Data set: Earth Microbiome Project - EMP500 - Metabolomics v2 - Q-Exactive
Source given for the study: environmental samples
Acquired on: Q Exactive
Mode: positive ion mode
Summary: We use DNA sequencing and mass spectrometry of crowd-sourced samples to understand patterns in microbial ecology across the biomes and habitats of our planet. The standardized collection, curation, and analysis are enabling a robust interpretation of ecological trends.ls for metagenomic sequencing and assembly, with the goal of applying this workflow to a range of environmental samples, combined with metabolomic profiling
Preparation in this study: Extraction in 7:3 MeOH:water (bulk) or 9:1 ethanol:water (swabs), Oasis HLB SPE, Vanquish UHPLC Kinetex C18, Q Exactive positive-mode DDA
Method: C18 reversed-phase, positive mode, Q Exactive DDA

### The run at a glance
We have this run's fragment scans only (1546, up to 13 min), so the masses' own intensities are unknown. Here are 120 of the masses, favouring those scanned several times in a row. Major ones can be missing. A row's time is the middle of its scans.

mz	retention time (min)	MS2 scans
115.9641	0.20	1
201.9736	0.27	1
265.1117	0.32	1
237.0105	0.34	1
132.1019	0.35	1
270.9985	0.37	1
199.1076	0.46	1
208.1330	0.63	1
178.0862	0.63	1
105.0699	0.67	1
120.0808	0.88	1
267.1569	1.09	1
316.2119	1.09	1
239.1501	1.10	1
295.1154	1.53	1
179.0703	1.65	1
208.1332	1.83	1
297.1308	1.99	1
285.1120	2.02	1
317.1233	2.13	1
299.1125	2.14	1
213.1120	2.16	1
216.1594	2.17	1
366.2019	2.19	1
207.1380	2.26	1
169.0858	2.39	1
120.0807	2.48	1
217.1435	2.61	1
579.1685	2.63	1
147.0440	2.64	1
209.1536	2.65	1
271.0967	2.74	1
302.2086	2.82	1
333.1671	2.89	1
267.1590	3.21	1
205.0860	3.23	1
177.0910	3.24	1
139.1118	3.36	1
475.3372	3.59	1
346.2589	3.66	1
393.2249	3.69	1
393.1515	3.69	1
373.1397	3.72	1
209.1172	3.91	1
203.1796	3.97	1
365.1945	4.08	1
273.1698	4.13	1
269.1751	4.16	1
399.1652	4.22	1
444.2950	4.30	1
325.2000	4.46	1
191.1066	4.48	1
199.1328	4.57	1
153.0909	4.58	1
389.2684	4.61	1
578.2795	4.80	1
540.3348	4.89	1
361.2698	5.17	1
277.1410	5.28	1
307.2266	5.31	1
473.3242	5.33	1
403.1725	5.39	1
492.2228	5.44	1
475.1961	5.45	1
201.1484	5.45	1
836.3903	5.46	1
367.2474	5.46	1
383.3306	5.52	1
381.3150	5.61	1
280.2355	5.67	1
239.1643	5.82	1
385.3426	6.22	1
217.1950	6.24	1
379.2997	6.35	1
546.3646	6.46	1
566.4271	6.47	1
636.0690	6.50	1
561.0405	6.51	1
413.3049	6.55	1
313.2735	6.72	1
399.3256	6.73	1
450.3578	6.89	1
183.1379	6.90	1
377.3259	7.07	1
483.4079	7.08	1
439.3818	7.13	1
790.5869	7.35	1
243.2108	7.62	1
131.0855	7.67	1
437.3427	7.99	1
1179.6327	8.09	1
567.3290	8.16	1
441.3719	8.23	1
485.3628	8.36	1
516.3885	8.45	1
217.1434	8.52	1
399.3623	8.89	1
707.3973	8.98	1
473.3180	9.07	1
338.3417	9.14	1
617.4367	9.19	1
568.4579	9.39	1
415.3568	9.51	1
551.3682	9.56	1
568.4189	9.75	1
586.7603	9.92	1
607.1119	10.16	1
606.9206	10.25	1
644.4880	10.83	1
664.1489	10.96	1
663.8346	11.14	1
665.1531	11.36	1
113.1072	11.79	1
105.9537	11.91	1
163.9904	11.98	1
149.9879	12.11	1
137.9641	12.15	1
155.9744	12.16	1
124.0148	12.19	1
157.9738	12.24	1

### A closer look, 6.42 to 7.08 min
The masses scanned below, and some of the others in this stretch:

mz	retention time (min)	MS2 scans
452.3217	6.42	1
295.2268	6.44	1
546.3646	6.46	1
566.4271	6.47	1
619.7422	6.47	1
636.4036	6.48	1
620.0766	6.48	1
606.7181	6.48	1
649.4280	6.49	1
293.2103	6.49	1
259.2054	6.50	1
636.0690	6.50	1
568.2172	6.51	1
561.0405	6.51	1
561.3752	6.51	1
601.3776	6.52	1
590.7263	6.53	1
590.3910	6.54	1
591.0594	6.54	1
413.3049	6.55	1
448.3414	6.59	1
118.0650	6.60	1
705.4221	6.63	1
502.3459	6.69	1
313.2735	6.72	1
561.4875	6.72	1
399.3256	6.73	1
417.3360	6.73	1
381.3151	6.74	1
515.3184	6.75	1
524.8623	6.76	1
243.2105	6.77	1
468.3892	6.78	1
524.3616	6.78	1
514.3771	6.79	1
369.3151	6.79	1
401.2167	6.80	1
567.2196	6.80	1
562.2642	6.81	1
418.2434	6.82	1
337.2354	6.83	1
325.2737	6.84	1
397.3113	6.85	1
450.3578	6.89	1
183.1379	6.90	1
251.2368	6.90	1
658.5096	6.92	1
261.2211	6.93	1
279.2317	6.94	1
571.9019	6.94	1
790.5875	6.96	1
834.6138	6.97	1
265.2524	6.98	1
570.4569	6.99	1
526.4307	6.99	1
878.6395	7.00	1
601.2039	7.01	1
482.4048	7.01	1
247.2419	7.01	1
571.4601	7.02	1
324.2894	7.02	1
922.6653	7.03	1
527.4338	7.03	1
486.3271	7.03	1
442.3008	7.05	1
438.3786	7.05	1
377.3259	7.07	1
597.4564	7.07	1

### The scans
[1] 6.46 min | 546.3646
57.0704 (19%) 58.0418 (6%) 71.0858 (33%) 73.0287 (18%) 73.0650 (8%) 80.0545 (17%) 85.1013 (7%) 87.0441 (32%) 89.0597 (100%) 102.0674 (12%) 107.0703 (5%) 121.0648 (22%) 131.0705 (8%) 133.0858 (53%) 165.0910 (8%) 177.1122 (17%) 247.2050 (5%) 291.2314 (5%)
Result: Likely formula C28H48O9 ([M+NH4]+, ion C28H52NO9+). (p = 0.73).
Annotated peaks:
57.0704 C4H9+
71.0858 C5H11+
73.0287 C3H5O2+
73.0650 C4H9O+
85.1013 C6H13+
87.0441 C4H7O2+
89.0597 C4H9O2+
107.0703 C4H11O3+
121.0648 C8H9O+
131.0705 C6H11O3+
133.0858 C6H13O3+
165.0910 C10H13O2+
177.1122 C8H17O4+
247.2050 C17H27O+
291.2314 C19H31O2+

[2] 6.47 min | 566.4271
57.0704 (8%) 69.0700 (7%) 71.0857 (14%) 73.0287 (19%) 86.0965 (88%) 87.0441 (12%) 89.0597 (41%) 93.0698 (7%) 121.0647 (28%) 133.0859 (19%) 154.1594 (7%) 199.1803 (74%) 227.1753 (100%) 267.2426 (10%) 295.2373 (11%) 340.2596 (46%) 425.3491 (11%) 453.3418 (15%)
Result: Likely formula C30H55N5O5 ([M+H]+, ion C30H56N5O5+). (p = 0.86).
Annotated peaks:
57.0704 C4H9+
69.0700 C5H9+
71.0857 C5H11+
73.0287 C3H5O2+
86.0965 C5H12N+
87.0441 C4H7O2+
93.0698 C7H9+
121.0647 C8H9O+
154.1594 C10H20N+
199.1803 C11H23N2O+
227.1753 C12H23N2O2+
267.2426 C16H31N2O+
295.2373 C17H31N2O2+
340.2596 C18H34N3O3+
425.3491 C23H45N4O3+
Structure candidates for C30H55N5O5 [M+H]+, most likely first:
CC(C)CC1NC(=O)C(CC(C)C)NC(=O)C(CC(C)C)NC(=O)C(CC(C)C)NC(=O)C(CC(C)C)NC1=O (0.08)
Viscumamide, CCC(C)C1NC(=O)C(CC(C)C)NC(=O)C(C(C)CC)NC(=O)C(CC(C)C)NC(=O)C(CC(C)C)NC1=O (0.07)
not listed (0.85)

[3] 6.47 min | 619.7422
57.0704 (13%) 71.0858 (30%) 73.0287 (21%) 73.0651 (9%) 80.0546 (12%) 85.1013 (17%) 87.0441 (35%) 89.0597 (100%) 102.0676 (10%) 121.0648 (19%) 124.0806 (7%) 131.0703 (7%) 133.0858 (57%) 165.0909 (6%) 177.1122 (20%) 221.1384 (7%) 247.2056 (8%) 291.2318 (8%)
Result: By mass alone: 165.0909 C10H13O2+, 133.0858 C6H13O3+, 131.0703 C6H11O3+, 121.0648 C8H9O+, 89.0597 C4H9O2+, 87.0441 C4H7O2+, 85.1013 C6H13+, 73.0651 C4H9O+, 73.0287 C3H5O2+, 71.0858 C5H11+, 57.0704 C4H9+. Commonly read as 133.0858 (polyethylene glycol unit), 89.0597 (polyethylene glycol unit), though other structures fit.

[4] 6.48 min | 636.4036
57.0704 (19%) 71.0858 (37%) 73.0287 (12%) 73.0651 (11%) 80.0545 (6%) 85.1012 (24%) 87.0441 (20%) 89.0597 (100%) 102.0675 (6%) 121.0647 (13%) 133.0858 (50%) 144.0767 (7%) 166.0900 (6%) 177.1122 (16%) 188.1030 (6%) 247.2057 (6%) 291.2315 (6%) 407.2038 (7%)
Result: By mass alone: 144.0767 C5H10N3O2+, 133.0858 C6H13O3+, 121.0647 C8H9O+, 89.0597 C4H9O2+, 87.0441 C4H7O2+, 85.1012 C6H13+, 73.0651 C4H9O+, 73.0287 C3H5O2+, 71.0858 C5H11+, 57.0704 C4H9+. Commonly read as 133.0858 (polyethylene glycol unit), 89.0597 (polyethylene glycol unit), though other structures fit.

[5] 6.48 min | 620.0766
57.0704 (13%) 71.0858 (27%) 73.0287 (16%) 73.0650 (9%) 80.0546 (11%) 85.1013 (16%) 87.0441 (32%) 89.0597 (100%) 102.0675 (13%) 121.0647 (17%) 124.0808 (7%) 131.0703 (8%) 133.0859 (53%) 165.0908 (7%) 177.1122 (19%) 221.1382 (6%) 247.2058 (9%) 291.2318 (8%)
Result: By mass alone: 133.0859 C6H13O3+, 131.0703 C6H11O3+, 121.0647 C8H9O+, 89.0597 C4H9O2+, 87.0441 C4H7O2+, 85.1013 C6H13+, 73.0650 C4H9O+, 73.0287 C3H5O2+, 71.0858 C5H11+. Commonly read as 133.0859 (polyethylene glycol unit), 89.0597 (polyethylene glycol unit), though other structures fit.

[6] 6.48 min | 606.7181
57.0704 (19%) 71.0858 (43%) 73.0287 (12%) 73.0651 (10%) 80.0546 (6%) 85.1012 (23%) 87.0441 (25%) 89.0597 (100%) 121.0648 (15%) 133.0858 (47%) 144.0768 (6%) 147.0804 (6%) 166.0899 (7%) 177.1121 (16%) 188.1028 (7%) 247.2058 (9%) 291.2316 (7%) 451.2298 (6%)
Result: By mass alone: 144.0768 C5H10N3O2+, 133.0858 C6H13O3+, 121.0648 C8H9O+, 89.0597 C4H9O2+, 87.0441 C4H7O2+, 85.1012 C6H13+, 73.0651 C4H9O+, 73.0287 C3H5O2+, 71.0858 C5H11+. Commonly read as 133.0858 (polyethylene glycol unit), 89.0597 (polyethylene glycol unit), though other structures fit.

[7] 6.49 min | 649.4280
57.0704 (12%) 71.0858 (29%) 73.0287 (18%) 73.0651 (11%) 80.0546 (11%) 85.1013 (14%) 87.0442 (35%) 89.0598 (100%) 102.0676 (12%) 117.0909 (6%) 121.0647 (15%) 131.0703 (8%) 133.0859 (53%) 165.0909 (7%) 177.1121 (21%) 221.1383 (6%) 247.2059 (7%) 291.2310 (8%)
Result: Candidate ion formulas, none certain: C35H62NaO9+ 0.10. By mass alone: 133.0859 C6H13O3+, 131.0703 C6H11O3+, 121.0647 C8H9O+, 117.0909 C6H13O2+, 89.0598 C4H9O2+, 87.0442 C4H7O2+, 85.1013 C6H13+, 73.0651 C4H9O+, 73.0287 C3H5O2+, 71.0858 C5H11+, 57.0704 C4H9+. Commonly read as 133.0859 (polyethylene glycol unit), 89.0598 (polyethylene glycol unit), though other structures fit.

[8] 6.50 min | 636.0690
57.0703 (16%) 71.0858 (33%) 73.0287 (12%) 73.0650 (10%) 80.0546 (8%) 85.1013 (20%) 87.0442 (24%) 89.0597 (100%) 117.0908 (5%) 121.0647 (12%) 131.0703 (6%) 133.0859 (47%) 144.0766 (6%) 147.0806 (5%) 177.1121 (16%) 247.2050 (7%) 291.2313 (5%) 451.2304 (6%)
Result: By mass alone: 144.0766 C5H10N3O2+, 133.0859 C6H13O3+, 131.0703 C6H11O3+, 121.0647 C8H9O+, 89.0597 C4H9O2+, 87.0442 C4H7O2+, 85.1013 C6H13+, 73.0650 C4H9O+, 73.0287 C3H5O2+, 71.0858 C5H11+, 57.0703 C4H9+. Commonly read as 133.0859 (polyethylene glycol unit), 89.0597 (polyethylene glycol unit), though other structures fit.

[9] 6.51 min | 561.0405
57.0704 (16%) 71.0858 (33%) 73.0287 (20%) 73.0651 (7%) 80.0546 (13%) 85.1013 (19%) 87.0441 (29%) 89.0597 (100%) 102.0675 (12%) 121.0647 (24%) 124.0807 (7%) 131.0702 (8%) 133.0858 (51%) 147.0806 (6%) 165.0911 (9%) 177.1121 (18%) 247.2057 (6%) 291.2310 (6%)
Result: Candidate ion formulas, none certain: C17H23O17P2+ 0.31. By mass alone: 165.0911 C10H13O2+, 133.0858 C6H13O3+, 131.0702 C6H11O3+, 121.0647 C8H9O+, 89.0597 C4H9O2+, 87.0441 C4H7O2+, 85.1013 C6H13+, 73.0651 C4H9O+, 73.0287 C3H5O2+, 71.0858 C5H11+, 57.0704 C4H9+. Commonly read as 133.0858 (polyethylene glycol unit), 89.0597 (polyethylene glycol unit), though other structures fit.

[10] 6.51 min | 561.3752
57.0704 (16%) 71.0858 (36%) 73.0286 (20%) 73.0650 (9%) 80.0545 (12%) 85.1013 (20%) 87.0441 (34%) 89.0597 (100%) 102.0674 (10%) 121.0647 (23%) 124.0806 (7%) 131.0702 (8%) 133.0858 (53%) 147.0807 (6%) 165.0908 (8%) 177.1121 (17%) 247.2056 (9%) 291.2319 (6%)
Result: Candidate ion formulas, none certain: C28H53N2O9+ 0.28. By mass alone: 133.0858 C6H13O3+, 131.0702 C6H11O3+, 121.0647 C8H9O+, 89.0597 C4H9O2+, 87.0441 C4H7O2+, 85.1013 C6H13+, 73.0650 C4H9O+, 73.0286 C3H5O2+, 71.0858 C5H11+, 57.0704 C4H9+. Commonly read as 133.0858 (polyethylene glycol unit), 89.0597 (polyethylene glycol unit), though other structures fit.

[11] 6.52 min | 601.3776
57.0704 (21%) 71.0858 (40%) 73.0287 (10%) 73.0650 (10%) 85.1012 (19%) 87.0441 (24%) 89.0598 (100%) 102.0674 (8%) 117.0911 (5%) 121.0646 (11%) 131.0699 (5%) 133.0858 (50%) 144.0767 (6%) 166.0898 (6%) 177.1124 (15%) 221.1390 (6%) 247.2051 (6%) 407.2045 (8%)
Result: By mass alone: 144.0767 C5H10N3O2+, 133.0858 C6H13O3+, 131.0699 C6H11O3+, 121.0646 C8H9O+, 117.0911 C6H13O2+, 89.0598 C4H9O2+, 87.0441 C4H7O2+, 85.1012 C6H13+, 73.0650 C4H9O+, 73.0287 C3H5O2+, 71.0858 C5H11+. Commonly read as 133.0858 (polyethylene glycol unit), 89.0598 (polyethylene glycol unit), though other structures fit.

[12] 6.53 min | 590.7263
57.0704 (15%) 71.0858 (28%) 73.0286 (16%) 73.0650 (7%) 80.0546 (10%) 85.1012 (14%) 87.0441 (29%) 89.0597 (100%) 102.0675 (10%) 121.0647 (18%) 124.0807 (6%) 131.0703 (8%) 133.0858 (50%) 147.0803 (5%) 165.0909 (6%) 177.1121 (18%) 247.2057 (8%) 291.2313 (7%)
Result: By mass alone: 133.0858 C6H13O3+, 131.0703 C6H11O3+, 121.0647 C8H9O+, 89.0597 C4H9O2+, 87.0441 C4H7O2+, 85.1012 C6H13+, 73.0650 C4H9O+, 73.0286 C3H5O2+, 71.0858 C5H11+, 57.0704 C4H9+. Commonly read as 133.0858 (polyethylene glycol unit), 89.0597 (polyethylene glycol unit), though other structures fit.

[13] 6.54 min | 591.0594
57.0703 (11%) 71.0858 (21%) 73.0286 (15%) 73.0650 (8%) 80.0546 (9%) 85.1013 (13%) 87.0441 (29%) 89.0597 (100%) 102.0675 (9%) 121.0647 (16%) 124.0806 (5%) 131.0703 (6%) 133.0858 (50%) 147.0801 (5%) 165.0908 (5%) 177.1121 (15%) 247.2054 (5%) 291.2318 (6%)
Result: Candidate ion formulas, none certain: C23H20NaO17+ 0.55; C18H24O20P+ 0.38. The first would be C23H20O17 as [M+Na]+. Under C23H20NaO17+: assigned product ions: 165.0908 C10H13O2+, 147.0801 C10H11O+, 131.0703 C6H11O3+, 121.0647 C8H9O+, 89.0597 C4H9O2+, 87.0441 C4H7O2+, 73.0650 C4H9O+, 73.0286 C3H5O2+, 71.0858 C5H11+, 57.0703 C4H9+.

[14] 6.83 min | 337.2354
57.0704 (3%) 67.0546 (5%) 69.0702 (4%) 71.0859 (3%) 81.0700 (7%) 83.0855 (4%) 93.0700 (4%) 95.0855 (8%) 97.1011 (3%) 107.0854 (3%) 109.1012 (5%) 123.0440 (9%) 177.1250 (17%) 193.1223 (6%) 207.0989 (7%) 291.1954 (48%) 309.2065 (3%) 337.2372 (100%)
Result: Tentative composition C20H33O4+. (p = 0.80).
Annotated peaks:
57.0704 C4H9+
67.0546 C5H7+
69.0702 C5H9+
71.0859 C5H11+
81.0700 C6H9+
83.0855 C6H11+
93.0700 C7H9+
95.0855 C7H11+
97.1011 C7H13+
107.0854 C8H11+
109.1012 C8H13+
123.0440 C7H7O2+
193.1223 C12H17O2+
291.1954 C18H27O3+ (C2H6O lost)
309.2065 C18H29O4+ (C2H4 lost)
337.2372 C20H33O4+ precursor

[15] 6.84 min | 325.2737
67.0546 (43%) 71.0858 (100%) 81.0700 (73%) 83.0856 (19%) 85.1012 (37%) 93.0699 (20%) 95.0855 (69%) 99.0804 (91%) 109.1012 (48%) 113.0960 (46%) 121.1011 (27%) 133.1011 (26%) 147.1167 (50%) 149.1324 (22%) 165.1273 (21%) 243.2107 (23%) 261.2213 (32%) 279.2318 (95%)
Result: Likely formula C20H36O3 ([M+H]+, ion C20H37O3+). (p = 0.84). Class: Fatty Acyls.
Annotated peaks:
67.0546 C5H7+
71.0858 C5H11+
81.0700 C6H9+
83.0856 C6H11+
85.1012 C6H13+
93.0699 C7H9+
95.0855 C7H11+
99.0804 C6H11O+
109.1012 C8H13+
113.0960 C7H13O+
133.1011 C10H13+
147.1167 C11H15+
149.1324 C11H17+
165.1273 C11H17O+
243.2107 C18H27+
261.2213 C18H29O+
279.2318 C18H31O2+ (C2H6O lost)

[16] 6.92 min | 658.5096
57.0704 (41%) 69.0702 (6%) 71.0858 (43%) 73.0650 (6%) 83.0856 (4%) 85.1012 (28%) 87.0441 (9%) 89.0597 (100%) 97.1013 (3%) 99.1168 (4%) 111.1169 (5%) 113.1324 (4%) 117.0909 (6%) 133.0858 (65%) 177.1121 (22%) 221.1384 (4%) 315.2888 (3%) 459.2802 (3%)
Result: Tentatively C13-Alcohol-10-ethoxylate, CCCCCCCCCCCCCOCCOCCOCCOCCOCCOCCOCCOCCOCCOCCO or a related isomer (C33H68O11, [M+NH4]+). (p = 0.53).
Annotated peaks:
57.0704 C4H9+
69.0702 C5H9+
71.0858 C5H11+
73.0650 C4H9O+
85.1012 C6H13+
87.0441 C4H7O2+
89.0597 C4H9O2+
99.1168 C7H15+
111.1169 C8H15+
113.1324 C8H17+
117.0909 C6H13O2+
133.0858 C6H13O3+
177.1121 C8H17O4+
221.1384 C10H21O5+
Structure candidates for C33H68O11 [M+NH4]+, most likely first:
C13-Alcohol-10-ethoxylate, CCCCCCCCCCCCCOCCOCCOCCOCCOCCOCCOCCOCCOCCOCCO (0.38)
CC(C)CCCCCCCCCCOCCOCCOCCOCCOCCOCCOCCOCCOCCOCCO (0.04)
not listed (0.58)

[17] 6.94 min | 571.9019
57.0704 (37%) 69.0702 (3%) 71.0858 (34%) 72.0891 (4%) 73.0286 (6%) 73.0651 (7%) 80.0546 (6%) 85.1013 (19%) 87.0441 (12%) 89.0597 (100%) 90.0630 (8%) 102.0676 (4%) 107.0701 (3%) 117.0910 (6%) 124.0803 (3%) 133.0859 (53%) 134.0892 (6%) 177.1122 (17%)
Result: By mass alone: 133.0859 C6H13O3+, 117.0910 C6H13O2+, 89.0597 C4H9O2+, 87.0441 C4H7O2+, 85.1013 C6H13+, 73.0651 C4H9O+, 73.0286 C3H5O2+, 71.0858 C5H11+, 57.0704 C4H9+. Commonly read as 133.0859 (polyethylene glycol unit), 89.0597 (polyethylene glycol unit), though other structures fit.

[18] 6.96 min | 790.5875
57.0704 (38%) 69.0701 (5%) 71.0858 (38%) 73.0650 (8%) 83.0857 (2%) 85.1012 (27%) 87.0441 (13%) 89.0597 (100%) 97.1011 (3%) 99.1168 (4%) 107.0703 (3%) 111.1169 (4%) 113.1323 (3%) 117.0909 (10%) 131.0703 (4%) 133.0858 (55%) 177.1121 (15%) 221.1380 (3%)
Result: Likely formula C39H80O14 ([M+NH4]+, ion C39H84NO14+). (p = 0.90). Class: Organooxygen compounds.
Annotated peaks:
57.0704 C4H9+
69.0701 C5H9+
71.0858 C5H11+
73.0650 C4H9O+
85.1012 C6H13+
87.0441 C4H7O2+
89.0597 C4H9O2+
99.1168 C7H15+
111.1169 C8H15+
117.0909 C6H13O2+
131.0703 C6H11O3+
133.0858 C6H13O3+
177.1121 C8H17O4+
Structure candidates for C39H80O14 [M+NH4]+, most likely first:
CCCCCCCCCCCCCOCCOCCOCCOCCOCCOCCOCCOCCOCCOCCOCCOCCOCCO (0.26)
CC(C)CCCCCCCCCCOCCOCCOCCOCCOCCOCCOCCOCCOCCOCCOCCOCCOCCO (0.05)
not listed (0.69)

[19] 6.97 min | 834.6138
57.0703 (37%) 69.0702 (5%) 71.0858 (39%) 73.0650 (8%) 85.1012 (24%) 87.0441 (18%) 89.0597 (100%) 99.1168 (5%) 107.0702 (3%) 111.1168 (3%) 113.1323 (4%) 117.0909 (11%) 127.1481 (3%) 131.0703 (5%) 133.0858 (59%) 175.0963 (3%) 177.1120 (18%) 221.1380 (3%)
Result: Likely formula C41H84O15 ([M+NH4]+, ion C41H88NO15+). (p = 0.83). Class: Organooxygen compounds.
Annotated peaks:
57.0703 C4H9+
69.0702 C5H9+
71.0858 C5H11+
73.0650 C4H9O+
85.1012 C6H13+
87.0441 C4H7O2+
89.0597 C4H9O2+
99.1168 C7H15+
113.1323 C8H17+
117.0909 C6H13O2+
131.0703 C6H11O3+
133.0858 C6H13O3+
177.1120 C8H17O4+
Structure candidates for C41H84O15 [M+NH4]+, most likely first:
CCCCCCCCCCCCCOCCOCCOCCOCCOCCOCCOCCOCCOCCOCCOCCOCCOCCOCCO (0.28)
CC(C)CCCCCCCCCCOCCOCCOCCOCCOCCOCCOCCOCCOCCOCCOCCOCCOCCOCCO (0.06)
not listed (0.66)

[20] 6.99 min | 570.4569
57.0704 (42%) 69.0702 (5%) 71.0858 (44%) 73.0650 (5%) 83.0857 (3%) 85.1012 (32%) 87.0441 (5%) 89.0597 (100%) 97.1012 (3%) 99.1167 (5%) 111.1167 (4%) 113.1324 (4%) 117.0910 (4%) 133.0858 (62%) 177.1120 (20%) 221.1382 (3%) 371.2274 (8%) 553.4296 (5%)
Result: Tentatively CCCCCCCCCCCCCOCCOCCOCCOCCOCCOCCOCCOCCO or a related isomer (C29H60O9, [M+NH4]+). (p = 0.52).
Annotated peaks:
57.0704 C4H9+
69.0702 C5H9+
71.0858 C5H11+
73.0650 C4H9O+
85.1012 C6H13+
87.0441 C4H7O2+
89.0597 C4H9O2+
99.1167 C7H15+
111.1167 C8H15+
113.1324 C8H17+
117.0910 C6H13O2+
133.0858 C6H13O3+
177.1120 C8H17O4+
371.2274 C16H35O9+
553.4296 C29H61O9+ (NH3 lost)
Structure candidates for C29H60O9 [M+NH4]+, most likely first:
CCCCCCCCCCCCCOCCOCCOCCOCCOCCOCCOCCOCCO (0.41)
CC(C)CCCCCCCCCCOCCOCCOCCOCCOCCOCCOCCOCCO (0.10)
not listed (0.49)

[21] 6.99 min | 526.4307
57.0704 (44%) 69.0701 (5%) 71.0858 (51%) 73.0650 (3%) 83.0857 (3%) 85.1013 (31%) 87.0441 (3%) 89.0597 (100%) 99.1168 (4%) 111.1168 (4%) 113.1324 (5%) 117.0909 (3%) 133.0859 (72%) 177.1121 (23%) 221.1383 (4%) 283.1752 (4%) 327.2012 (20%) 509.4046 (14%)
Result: Tentatively CCCCCCCCCCCCCOCCOCCOCCOCCOCCOCCOCCO or a related isomer (C27H56O8, [M+NH4]+). (p = 0.69). Class: Organooxygen compounds.
Annotated peaks:
57.0704 C4H9+
69.0701 C5H9+
71.0858 C5H11+
85.1013 C6H13+
99.1168 C7H15+
111.1168 C8H15+
113.1324 C8H17+
327.2012 C14H31O8+
509.4046 C27H57O8+ (NH3 lost)

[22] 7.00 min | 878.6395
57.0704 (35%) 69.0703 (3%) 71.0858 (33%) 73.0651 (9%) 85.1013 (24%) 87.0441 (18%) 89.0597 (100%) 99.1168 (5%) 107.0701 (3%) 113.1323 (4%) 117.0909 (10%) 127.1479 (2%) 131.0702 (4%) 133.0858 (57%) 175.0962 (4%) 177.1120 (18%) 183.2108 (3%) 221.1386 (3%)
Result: Tentatively CCCCCCCCCCCCCOCCOCCOCCOCCOCCOCCOCCOCCOCCOCCOCCOCCOCCOCCOCCO or a related isomer (C43H88O16, [M+NH4]+). (p = 0.51).
Annotated peaks:
57.0704 C4H9+
71.0858 C5H11+
73.0651 C4H9O+
85.1013 C6H13+
87.0441 C4H7O2+
89.0597 C4H9O2+
99.1168 C7H15+
117.0909 C6H13O2+
133.0858 C6H13O3+
177.1120 C8H17O4+
Structure candidates for C43H88O16 [M+NH4]+, most likely first:
CCCCCCCCCCCCCOCCOCCOCCOCCOCCOCCOCCOCCOCCOCCOCCOCCOCCOCCOCCO (0.28)
CC(C)CCCCCCCCCCOCCOCCOCCOCCOCCOCCOCCOCCOCCOCCOCCOCCOCCOCCOCCO (0.07)
not listed (0.65)

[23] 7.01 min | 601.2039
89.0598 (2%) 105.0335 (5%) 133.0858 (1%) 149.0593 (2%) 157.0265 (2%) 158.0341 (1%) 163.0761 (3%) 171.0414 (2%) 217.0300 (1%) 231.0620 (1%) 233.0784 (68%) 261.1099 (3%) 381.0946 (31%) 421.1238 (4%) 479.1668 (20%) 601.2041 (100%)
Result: Likely formula C32H34O10 ([M+Na]+, ion C32H34NaO10+). Another ion of the same compound would help confirm this. (p = 0.81).
Annotated peaks:
105.0335 C7H5O+
163.0761 C10H11O2+
233.0784 C11H14NaO4+
261.1099 C13H18NaO4+
381.0946 C19H18NaO7+
479.1668 C25H28NaO8+
601.2041 C32H34NaO10+ precursor

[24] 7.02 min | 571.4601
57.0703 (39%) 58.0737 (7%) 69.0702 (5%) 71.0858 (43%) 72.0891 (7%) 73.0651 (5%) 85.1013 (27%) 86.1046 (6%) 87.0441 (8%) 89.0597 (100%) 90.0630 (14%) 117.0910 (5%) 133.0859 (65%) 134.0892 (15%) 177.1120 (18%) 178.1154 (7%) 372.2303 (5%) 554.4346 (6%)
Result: Tentatively CCCCCCCCCCCCCOCCOCCOCCOCCOCCOCCOCCOCCO or a related isomer (C29H60O9, [M+NH4]+). (p = 0.52) Class: Organooxygen compounds. What was isolated is the M+1 isotope of that ion.

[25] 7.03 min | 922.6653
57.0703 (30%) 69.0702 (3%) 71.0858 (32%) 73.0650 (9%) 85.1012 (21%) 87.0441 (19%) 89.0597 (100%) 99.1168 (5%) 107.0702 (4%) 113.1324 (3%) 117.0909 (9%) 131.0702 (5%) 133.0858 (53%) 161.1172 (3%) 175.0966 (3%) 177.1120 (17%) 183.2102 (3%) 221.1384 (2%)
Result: Tentatively CCCCCCCCCCCCCOCCOCCOCCOCCOCCOCCOCCOCCOCCOCCOCCOCCOCCOCCOCCOCCO or a related isomer (C45H92O17, [M+NH4]+). (p = 0.51).
Annotated peaks:
57.0703 C4H9+
71.0858 C5H11+
73.0650 C4H9O+
85.1012 C6H13+
87.0441 C4H7O2+
89.0597 C4H9O2+
99.1168 C7H15+
117.0909 C6H13O2+
131.0702 C6H11O3+
133.0858 C6H13O3+
177.1120 C8H17O4+
Structure candidates for C45H92O17 [M+NH4]+, most likely first:
CCCCCCCCCCCCCOCCOCCOCCOCCOCCOCCOCCOCCOCCOCCOCCOCCOCCOCCOCCOCCO (0.33)
CC(C)CCCCCCCCCCOCCOCCOCCOCCOCCOCCOCCOCCOCCOCCOCCOCCOCCOCCOCCOCCO (0.09)
not listed (0.58)

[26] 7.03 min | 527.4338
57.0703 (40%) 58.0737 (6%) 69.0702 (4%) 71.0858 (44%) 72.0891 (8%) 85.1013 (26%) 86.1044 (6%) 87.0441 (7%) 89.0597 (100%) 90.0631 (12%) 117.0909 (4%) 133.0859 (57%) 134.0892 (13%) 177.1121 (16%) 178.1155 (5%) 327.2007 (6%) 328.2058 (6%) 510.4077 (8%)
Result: Tentative composition C27H60NO8+. What was isolated is the M+1 isotope of that ion. (p = 0.70)

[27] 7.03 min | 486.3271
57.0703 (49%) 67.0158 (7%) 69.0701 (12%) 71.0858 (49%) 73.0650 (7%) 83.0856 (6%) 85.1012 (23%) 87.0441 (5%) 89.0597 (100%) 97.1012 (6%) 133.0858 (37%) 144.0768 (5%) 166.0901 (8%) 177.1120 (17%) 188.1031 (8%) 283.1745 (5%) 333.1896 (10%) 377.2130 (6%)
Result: Tentatively the lipid LPG O-17:0 (C23H49O8P, [M+H]+). What was isolated is the M+1 isotope of that ion. (p = 0.67)

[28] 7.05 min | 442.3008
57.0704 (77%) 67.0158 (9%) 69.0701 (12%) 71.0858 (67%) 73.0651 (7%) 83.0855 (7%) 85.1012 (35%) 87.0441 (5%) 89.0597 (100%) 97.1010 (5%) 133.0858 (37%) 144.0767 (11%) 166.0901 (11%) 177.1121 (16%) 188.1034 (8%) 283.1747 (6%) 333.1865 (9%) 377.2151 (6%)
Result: Candidate ion formulas, none certain: C20H44NO9+ 0.67. The first would be C20H40O9 as [M+NH4]+. Under C20H44NO9+: peaks explained: 283.1747 C12H27O7+, 177.1121 C8H17O4+, 133.0858 C6H13O3+, 97.1010 C7H13+, 89.0597 C4H9O2+, 87.0441 C4H7O2+, 85.1012 C6H13+, 83.0855 C6H11+, 73.0651 C4H9O+, 71.0858 C5H11+, 69.0701 C5H9+, 57.0704 C4H9+.

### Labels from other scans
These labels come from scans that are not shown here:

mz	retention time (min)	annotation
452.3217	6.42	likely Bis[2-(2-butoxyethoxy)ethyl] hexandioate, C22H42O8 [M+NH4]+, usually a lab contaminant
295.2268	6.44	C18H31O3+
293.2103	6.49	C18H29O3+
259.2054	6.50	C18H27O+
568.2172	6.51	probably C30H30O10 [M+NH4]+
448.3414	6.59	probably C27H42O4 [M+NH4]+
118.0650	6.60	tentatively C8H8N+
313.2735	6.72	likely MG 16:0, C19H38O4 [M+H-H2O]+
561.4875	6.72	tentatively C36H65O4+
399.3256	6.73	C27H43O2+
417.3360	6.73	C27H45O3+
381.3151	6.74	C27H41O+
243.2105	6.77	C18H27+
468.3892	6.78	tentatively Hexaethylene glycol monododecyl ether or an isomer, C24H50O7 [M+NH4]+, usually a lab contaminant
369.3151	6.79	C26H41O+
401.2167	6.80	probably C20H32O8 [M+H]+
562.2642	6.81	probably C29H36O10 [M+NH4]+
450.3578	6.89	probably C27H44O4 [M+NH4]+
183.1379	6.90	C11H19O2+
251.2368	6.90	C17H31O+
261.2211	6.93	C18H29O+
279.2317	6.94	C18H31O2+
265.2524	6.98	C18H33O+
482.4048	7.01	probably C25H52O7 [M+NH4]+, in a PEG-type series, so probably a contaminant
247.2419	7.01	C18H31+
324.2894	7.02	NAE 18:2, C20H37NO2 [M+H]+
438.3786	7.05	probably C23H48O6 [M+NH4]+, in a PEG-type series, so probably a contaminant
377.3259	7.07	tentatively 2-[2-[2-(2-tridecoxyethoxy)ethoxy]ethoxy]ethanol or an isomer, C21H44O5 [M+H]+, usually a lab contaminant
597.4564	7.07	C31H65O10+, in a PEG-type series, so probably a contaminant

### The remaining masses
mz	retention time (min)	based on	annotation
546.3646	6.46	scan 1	probably C28H48O9 [M+NH4]+
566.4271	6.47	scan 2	probably C30H55N5O5 [M+H]+
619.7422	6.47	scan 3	no label
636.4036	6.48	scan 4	no label
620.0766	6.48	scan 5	no label
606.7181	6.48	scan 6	no label
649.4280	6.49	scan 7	no label
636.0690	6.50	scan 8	no label
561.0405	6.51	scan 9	no label
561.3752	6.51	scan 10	no label
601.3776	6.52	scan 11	no label
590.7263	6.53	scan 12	no label
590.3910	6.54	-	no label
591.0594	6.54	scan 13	no label
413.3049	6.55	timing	probably [M+H-H2O]+ of the molecule that gives 448.3414 (C27H42O4)
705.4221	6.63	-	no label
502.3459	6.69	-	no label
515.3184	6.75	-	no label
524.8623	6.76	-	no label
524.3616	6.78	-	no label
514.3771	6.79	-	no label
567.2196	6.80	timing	probably [M+Na]+ of the molecule that gives 562.2642 (C29H36O10)
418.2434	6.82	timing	probably [M+NH4]+ of the molecule that gives 401.2167 (C20H32O8)
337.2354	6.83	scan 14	tentatively C20H33O4+
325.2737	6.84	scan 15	probably C20H36O3 [M+H]+
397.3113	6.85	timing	probably [M+H-2H2O]+ of the molecule that gives 450.3578 (C27H44O4)
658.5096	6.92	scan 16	tentatively C13-Alcohol-10-ethoxylate or an isomer, C33H68O11 [M+NH4]+, usually a lab contaminant
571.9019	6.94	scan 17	no label
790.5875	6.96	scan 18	probably C39H80O14 [M+NH4]+
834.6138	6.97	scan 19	probably C41H84O15 [M+NH4]+
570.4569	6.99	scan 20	tentatively CCCCCCCCCCCCCOCCOCCOCCOCCOCCOCCOCCOCCO or an isomer, C29H60O9 [M+NH4]+, usually a lab contaminant
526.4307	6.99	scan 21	tentatively CCCCCCCCCCCCCOCCOCCOCCOCCOCCOCCOCCO or an isomer, C27H56O8 [M+NH4]+, usually a lab contaminant
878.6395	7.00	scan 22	tentatively CCCCCCCCCCCCCOCCOCCOCCOCCOCCOCCOCCOCCOCCOCCOCCOCCOCCOCCOCCO or an isomer, C43H88O16 [M+NH4]+, usually a lab contaminant
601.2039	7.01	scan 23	probably C32H34O10 [M+Na]+
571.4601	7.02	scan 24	perhaps an isotope peak of C29H64NO9+, in a PEG-type series, so probably a contaminant
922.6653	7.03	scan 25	tentatively CCCCCCCCCCCCCOCCOCCOCCOCCOCCOCCOCCOCCOCCOCCOCCOCCOCCOCCOCCOCCO or an isomer, C45H92O17 [M+NH4]+, usually a lab contaminant
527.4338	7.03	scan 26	perhaps an isotope peak of C27H60NO8+, in a PEG-type series, so probably a contaminant
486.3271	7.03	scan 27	perhaps an isotope peak of C23H50O8P+
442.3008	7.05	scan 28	no label

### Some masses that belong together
- At 6.59 min, 2 masses probably come from one molecule, C27H42O4: 448.3414 [M+NH4]+ and 413.3049 [M+H-H2O]+.
- At 6.80 min, 2 masses probably come from one molecule, C20H32O8: 401.2167 [M+H]+ and 418.2434 [M+NH4]+.
- At 6.81 min, 2 masses probably come from one molecule, C29H36O10: 562.2642 [M+NH4]+ and 567.2196 [M+Na]+.
- At 6.89 min, 2 masses probably come from one molecule, C27H44O4: 450.3578 [M+NH4]+ and 397.3113 [M+H-2H2O]+.